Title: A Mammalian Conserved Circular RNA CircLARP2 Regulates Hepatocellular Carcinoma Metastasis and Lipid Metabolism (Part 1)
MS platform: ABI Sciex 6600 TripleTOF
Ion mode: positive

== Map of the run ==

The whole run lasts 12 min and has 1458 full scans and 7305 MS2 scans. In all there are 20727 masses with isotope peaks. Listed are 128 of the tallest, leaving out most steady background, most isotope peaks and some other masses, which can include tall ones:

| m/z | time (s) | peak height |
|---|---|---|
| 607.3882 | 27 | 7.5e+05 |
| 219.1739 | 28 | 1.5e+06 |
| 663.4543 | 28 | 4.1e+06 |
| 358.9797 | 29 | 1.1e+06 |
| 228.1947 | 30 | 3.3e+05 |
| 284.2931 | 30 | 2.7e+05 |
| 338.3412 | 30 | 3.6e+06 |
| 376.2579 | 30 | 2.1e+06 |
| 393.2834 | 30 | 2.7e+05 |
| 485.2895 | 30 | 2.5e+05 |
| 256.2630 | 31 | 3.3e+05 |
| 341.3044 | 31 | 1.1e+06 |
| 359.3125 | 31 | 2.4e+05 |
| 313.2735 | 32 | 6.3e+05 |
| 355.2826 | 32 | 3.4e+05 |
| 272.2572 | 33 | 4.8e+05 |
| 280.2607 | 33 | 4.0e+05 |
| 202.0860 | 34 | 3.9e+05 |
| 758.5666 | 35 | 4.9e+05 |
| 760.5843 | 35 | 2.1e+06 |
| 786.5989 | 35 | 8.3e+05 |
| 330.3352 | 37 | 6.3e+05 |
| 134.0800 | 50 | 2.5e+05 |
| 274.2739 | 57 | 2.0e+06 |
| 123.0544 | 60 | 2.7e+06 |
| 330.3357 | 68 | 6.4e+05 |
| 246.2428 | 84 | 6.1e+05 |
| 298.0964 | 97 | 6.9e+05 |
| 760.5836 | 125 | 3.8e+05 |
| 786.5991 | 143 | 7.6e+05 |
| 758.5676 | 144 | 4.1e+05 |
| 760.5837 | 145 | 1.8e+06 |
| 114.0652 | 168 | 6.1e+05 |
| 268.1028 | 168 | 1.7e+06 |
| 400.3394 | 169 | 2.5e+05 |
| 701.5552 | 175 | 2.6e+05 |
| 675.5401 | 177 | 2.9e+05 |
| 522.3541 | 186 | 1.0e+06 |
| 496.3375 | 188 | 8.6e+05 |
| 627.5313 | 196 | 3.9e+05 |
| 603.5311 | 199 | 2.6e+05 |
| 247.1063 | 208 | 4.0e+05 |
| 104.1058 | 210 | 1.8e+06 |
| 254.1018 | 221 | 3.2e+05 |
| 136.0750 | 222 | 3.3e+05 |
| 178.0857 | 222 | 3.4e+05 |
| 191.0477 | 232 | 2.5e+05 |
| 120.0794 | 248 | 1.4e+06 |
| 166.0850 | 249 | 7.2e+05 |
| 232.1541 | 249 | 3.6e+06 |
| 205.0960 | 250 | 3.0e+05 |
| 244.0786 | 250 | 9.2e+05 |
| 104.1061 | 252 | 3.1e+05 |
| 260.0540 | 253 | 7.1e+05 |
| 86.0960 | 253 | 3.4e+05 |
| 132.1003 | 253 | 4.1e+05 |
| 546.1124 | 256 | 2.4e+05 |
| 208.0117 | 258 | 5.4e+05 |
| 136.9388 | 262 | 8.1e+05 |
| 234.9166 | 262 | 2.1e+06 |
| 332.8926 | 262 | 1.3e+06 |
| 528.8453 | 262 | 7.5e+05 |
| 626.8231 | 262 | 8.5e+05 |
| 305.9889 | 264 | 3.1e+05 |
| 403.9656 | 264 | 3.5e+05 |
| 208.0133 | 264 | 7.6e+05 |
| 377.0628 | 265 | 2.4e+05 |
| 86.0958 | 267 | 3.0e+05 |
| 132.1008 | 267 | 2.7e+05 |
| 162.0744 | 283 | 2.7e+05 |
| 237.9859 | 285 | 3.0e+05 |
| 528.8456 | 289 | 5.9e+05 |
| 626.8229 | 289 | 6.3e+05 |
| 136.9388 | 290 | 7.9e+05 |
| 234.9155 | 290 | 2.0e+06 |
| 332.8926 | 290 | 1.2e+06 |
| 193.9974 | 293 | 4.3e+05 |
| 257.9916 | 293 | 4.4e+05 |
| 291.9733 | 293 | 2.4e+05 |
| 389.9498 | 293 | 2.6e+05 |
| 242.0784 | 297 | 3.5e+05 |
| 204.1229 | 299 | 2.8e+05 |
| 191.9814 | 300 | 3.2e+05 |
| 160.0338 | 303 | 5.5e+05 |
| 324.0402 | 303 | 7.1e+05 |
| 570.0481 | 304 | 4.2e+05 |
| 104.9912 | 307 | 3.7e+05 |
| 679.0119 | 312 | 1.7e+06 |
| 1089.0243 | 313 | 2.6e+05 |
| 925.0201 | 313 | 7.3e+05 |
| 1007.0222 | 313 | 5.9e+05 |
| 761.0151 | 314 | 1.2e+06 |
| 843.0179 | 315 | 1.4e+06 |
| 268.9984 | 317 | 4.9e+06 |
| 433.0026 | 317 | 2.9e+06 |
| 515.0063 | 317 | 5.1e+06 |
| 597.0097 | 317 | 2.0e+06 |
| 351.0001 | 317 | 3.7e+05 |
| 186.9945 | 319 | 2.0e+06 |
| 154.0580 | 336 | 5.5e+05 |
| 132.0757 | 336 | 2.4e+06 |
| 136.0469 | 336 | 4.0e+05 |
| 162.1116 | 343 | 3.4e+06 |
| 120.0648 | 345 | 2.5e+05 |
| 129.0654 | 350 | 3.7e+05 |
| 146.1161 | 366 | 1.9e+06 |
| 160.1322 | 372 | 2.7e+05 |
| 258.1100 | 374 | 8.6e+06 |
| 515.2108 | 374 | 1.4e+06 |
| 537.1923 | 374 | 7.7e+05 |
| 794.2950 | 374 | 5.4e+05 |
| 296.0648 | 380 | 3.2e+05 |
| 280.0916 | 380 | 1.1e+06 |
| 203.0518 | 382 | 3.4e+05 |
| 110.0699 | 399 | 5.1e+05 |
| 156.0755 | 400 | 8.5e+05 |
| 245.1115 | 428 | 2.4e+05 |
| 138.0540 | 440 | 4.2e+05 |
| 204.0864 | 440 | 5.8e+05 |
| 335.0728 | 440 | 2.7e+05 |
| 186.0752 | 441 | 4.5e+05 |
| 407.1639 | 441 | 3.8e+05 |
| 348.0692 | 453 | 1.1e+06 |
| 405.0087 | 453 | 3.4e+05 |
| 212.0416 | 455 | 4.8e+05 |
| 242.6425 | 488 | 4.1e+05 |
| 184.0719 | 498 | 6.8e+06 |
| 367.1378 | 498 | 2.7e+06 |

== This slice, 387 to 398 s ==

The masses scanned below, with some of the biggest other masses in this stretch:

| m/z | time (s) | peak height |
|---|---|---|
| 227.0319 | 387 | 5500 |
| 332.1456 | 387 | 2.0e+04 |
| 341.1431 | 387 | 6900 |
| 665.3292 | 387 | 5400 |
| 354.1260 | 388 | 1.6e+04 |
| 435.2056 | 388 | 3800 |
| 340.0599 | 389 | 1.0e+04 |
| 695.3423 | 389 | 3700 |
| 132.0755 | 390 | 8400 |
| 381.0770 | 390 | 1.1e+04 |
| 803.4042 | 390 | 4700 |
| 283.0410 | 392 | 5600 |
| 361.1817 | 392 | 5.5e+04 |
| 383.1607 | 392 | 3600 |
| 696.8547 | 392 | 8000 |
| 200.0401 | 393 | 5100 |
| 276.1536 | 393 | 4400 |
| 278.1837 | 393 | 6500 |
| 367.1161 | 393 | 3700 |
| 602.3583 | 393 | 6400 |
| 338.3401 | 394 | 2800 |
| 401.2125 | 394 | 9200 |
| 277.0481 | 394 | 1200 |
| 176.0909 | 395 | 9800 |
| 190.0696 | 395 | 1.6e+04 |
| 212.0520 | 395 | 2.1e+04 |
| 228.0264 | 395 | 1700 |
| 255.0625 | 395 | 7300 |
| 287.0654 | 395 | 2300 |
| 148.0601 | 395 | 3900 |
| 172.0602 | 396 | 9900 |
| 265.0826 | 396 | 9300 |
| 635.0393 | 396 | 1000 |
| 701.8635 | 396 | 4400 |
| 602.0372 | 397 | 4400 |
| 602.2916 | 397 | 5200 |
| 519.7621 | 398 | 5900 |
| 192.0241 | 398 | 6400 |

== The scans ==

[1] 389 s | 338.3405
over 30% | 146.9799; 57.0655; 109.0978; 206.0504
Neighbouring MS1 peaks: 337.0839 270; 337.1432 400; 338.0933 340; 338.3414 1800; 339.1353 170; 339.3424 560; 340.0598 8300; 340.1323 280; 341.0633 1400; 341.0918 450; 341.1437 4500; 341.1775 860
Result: Best ion formula, uncertain: C22H44NO+. This scan alone may not settle the call. Some main peaks are unassigned, so the spectrum may be mixed.

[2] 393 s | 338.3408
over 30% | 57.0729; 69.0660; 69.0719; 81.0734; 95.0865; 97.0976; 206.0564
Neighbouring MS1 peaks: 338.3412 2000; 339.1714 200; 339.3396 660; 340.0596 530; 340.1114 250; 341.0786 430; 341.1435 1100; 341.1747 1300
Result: Best ion formula, uncertain: C22H44NO+. Some main peaks are unassigned, so the spectrum may be mixed.

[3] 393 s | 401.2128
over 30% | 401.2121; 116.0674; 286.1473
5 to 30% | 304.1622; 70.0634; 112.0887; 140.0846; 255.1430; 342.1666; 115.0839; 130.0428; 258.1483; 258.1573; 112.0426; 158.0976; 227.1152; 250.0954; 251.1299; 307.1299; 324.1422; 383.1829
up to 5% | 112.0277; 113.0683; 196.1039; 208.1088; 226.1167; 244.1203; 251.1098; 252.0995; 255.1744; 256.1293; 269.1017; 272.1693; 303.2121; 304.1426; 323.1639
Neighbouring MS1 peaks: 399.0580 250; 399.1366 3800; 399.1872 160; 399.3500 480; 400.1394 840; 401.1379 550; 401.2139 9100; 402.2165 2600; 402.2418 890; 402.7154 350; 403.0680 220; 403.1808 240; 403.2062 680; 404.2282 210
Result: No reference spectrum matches. Formula: undetermined. Neutral losses: C6H6 to 323.1639, C5H7NO3 to 272.1693.

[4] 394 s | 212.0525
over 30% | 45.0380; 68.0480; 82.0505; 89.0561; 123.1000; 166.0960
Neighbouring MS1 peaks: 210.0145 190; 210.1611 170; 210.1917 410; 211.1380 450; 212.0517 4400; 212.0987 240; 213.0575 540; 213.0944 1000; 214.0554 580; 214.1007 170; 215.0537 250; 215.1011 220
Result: Ion formula C7H11NNaO5+; adduct and structure open. This ion alone may not settle the call. Some main peaks are unassigned, so the spectrum may be mixed.

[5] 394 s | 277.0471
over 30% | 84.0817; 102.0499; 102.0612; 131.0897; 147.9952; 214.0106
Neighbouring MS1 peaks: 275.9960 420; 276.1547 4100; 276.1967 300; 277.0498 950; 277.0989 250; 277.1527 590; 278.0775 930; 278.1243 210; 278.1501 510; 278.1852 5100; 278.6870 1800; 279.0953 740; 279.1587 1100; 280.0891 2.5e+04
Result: Ion C7H14N2NaO6S+, likely [M+Na]+ of C7H14N2O6S; structure open. This ion alone may not settle the call. Confidence 0.91.
Annotated peaks:
- 84.0817: C5H10N+ (C2H4NNaO6S lost)

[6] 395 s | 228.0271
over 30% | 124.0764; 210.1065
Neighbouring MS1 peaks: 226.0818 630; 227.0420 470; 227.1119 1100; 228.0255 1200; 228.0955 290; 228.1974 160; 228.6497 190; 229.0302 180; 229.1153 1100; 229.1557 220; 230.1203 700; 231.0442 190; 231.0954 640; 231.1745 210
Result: Comes out with scan 4, and together they fit one molecule, C7H11NO5, as [M+Na]+ there and [M+K]+ here. Going by this scan only: Best ion formula, uncertain: C5H11NO7P+. This scan alone may not settle the call. Some main peaks are unassigned, so the spectrum may be mixed.

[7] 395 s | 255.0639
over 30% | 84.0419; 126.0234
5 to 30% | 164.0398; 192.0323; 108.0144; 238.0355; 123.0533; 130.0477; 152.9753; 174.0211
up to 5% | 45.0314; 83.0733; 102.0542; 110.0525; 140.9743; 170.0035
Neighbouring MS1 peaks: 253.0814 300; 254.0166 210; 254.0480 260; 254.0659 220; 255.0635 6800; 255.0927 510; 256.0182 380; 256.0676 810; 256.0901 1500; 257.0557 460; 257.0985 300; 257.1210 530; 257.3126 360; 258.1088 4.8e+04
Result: Ion formula C7H15N2O6S+; adduct and structure open.

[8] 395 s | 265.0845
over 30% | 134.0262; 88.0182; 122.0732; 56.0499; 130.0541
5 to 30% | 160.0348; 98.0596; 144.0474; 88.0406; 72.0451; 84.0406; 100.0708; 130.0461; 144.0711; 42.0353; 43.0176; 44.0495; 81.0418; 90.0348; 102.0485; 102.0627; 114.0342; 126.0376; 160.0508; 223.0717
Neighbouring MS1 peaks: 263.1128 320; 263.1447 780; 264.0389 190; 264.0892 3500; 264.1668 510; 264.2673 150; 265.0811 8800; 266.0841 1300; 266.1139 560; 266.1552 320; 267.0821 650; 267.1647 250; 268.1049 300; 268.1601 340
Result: Ion C9H17N2O5S+, likely [M+H]+ of C9H16N2O5S; structure open. Confidence 0.97.
Structure candidates for C9H16N2O5S [M+H]+, most likely first:
- 0.28 N-Acetylcystathionine, CC(=O)NC(CSCCC(N)C(=O)O)C(=O)O
- 0.72 not listed
Annotated peaks:
- 43.0176: C2H3O+
- 44.0495: C2H6N+
- 56.0499: C3H6N+
- 72.0451: C3H6NO+ (C6H11NO4S lost)
- 90.0348: C6H4N+
- 98.0596: C5H8NO+ (C4H9NO4S lost)
- 126.0376: C6H8NS+ (C3H9NO5 lost)
- 134.0262: C4H8NO2S+ (C5H9NO3 lost)
- 144.0474: C6H10NOS+ (C3H7NO4 lost)

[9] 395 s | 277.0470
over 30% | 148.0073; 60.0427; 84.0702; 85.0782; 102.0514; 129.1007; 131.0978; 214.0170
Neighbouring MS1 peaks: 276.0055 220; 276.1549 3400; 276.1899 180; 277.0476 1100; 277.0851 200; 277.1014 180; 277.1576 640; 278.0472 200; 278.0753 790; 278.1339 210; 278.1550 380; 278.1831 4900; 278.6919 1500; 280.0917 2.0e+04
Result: Best ion formula, uncertain: C7H14N2NaO6S+. This ion alone may not settle the call. The spectrum may be mixed.

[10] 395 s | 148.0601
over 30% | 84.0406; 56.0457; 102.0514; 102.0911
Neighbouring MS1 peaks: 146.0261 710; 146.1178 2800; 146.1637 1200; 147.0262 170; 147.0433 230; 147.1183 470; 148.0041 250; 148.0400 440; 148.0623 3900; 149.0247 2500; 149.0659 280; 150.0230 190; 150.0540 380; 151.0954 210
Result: Ion formula C5H10NO4+; adduct and structure open.

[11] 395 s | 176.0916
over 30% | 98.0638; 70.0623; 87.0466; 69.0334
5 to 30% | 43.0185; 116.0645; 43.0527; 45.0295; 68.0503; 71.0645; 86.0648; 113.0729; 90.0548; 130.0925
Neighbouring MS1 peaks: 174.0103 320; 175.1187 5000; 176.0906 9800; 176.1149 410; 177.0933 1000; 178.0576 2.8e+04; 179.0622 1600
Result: Best ion formula, uncertain: C7H14NO4+. The call may need more than this one scan. Some main peaks are unassigned, so the spectrum may be mixed.

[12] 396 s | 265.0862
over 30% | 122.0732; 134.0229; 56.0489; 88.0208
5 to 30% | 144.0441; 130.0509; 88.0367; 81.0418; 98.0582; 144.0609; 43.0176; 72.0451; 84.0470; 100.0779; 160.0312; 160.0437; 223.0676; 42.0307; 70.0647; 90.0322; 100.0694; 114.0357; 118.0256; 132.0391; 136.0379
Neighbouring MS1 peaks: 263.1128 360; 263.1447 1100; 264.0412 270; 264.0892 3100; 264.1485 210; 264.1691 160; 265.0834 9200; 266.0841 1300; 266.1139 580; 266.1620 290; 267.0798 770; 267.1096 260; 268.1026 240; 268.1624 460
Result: Ion C9H17N2O5S+, likely [M+H]+ of C9H16N2O5S; structure open. Confidence 0.97. Likely class: Carboxylic acids and derivatives.
Structure candidates for C9H16N2O5S [M+H]+, most likely first:
- 0.28 N-Acetylcystathionine, CC(=O)NC(CSCCC(N)C(=O)O)C(=O)O
- 0.72 not listed
Annotated peaks:
- 43.0176: C2H3O+
- 56.0489: C3H6N+
- 70.0647: C4H8N+ (C5H9NO5S lost)
- 72.0451: C3H6NO+ (C6H11NO4S lost)
- 88.0208: C3H6NS+ (C6H11NO5 lost)
- 114.0357: C5H8NS+ (C4H9NO5 lost)
- 130.0509: C5H8NO3+ (C4H9NO2S lost)
- 134.0229: C7H4NO2+
- 136.0379: C7H6NO2+
- 144.0441: C9H6NO+
- 160.0437: C6H10NO2S+ (C3H7NO3 lost)

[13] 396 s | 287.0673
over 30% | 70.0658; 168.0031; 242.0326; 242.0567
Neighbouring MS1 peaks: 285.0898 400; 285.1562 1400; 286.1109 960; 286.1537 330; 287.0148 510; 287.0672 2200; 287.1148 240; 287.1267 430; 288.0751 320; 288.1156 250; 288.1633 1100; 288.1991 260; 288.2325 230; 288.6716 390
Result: Appears at about the same time as scan 8, and together they fit one molecule, C9H16N2O5S, as [M+H]+ there and [M+Na]+ here. So this ion is probably C9H16N2NaO5S+.
Annotated peaks:
- 70.0658: C4H8N+

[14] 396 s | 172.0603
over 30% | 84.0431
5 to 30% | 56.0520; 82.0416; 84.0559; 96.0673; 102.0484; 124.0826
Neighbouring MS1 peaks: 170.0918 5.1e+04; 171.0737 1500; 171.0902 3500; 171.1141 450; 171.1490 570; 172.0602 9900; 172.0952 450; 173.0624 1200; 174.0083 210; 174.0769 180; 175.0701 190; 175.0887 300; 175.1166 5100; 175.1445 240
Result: Ion formula C7H10NO4+; adduct and structure open. This scan alone may not settle the call. Confidence 0.98.
Annotated peaks:
- 84.0431: C4H6NO+ (C3H4O3 lost)

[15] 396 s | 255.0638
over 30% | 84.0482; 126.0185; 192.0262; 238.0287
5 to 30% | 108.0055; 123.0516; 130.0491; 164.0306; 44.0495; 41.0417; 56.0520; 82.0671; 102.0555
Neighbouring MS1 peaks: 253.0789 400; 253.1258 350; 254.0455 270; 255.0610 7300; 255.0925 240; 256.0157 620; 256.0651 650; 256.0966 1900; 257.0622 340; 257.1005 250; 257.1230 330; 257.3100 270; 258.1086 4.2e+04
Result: Ion C7H15N2O6S+, likely [M+H]+ of C7H14N2O6S; structure open. Confidence 0.93.
Structure candidates for C7H14N2O6S [M+H]+, most likely first:
- 0.52 Glutaurine, NC(CCC(=O)NCCS(=O)(=O)O)C(=O)O
- 0.09 4-amino-5-oxo-5-(2-sulfoethylamino)pentanoic acid, NC(CCC(=O)O)C(=O)NCCS(=O)(=O)O
- 0.39 not listed
Annotated peaks:
- 44.0495: C2H6N+
- 102.0555: C4H8NO2+ (C3H7NO4S lost)
- 126.0185: C5H4NO3+
- 130.0491: C5H8NO3+ (C2H7NO3S lost)

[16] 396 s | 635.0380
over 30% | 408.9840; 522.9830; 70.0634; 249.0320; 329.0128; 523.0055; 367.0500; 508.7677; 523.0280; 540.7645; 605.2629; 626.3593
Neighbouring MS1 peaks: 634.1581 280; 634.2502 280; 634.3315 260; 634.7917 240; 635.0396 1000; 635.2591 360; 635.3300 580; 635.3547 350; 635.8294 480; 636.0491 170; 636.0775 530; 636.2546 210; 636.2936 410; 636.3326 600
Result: Best ion formula, uncertain: C18H22N4NaO16P2+. The spectrum may be mixed.

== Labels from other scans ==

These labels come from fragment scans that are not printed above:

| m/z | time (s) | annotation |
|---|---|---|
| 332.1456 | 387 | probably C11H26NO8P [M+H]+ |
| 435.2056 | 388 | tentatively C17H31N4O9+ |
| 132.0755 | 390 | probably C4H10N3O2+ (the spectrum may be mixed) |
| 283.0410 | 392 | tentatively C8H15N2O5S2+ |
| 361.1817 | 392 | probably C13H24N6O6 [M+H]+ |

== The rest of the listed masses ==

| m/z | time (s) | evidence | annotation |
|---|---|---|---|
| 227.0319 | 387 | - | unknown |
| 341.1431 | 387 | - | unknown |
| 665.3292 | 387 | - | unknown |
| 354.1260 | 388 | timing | probably [M+Na]+ of the molecule that gives 332.1456 (C11H26NO8P) |
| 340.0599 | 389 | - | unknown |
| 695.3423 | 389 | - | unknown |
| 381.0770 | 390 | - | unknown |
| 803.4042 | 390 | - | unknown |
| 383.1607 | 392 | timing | probably [M+Na]+ of the molecule that gives 361.1817 (C13H24N6O6) |
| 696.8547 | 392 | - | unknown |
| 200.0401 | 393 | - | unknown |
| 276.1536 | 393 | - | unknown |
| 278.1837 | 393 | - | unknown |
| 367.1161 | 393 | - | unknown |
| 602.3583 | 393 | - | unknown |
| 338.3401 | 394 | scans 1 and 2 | tentatively C22H44NO+ (the spectrum may be mixed) |
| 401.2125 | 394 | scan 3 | unknown |
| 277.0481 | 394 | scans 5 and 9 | probably C7H14N2O6S [M+Na]+ |
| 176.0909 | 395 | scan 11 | tentatively C7H14NO4+ (the spectrum may be mixed) |
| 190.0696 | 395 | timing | probably [M+H]+ of the molecule that gives 212.0520 (C7H11NO5) |
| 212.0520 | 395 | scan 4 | probably C7H11NNaO5+ (the spectrum may be mixed), which with 190.0696 fits [M+Na]+ of C7H11NO5 |
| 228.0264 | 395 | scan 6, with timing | tentatively C5H11NO7P+ (the spectrum may be mixed), though it may just be [M+K]+ of the molecule that gives 212.0520 (C7H11NO5) |
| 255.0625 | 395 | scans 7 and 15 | probably C7H14N2O6S [M+H]+ |
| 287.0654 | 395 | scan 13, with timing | probably [M+Na]+ of the molecule that gives 265.0826 (C9H16N2O5S) |
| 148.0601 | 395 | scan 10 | probably C5H10NO4+ |
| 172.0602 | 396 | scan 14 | probably C7H10NO4+ |
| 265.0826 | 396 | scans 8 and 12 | probably C9H16N2O5S [M+H]+ |
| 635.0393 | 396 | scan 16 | tentatively C18H22N4NaO16P2+ (the spectrum may be mixed) |
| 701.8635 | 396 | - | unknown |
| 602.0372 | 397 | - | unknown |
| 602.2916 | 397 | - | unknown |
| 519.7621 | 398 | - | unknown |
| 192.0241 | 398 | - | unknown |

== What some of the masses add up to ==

- At 387 s, 2 masses probably come from one molecule, C11H26NO8P: 332.1456 [M+H]+ and 354.1260 [M+Na]+.
- At 392 s, 2 masses probably come from one molecule, C13H24N6O6: 361.1817 [M+H]+ and 383.1607 [M+Na]+.
- At 395 s, 2 masses probably come from one molecule, C7H11NO5: 212.0520 [M+Na]+ and 190.0696 [M+H]+.
- At 396 s, 2 masses probably come from one molecule, C9H16N2O5S: 265.0826 [M+H]+ and 287.0654 [M+Na]+.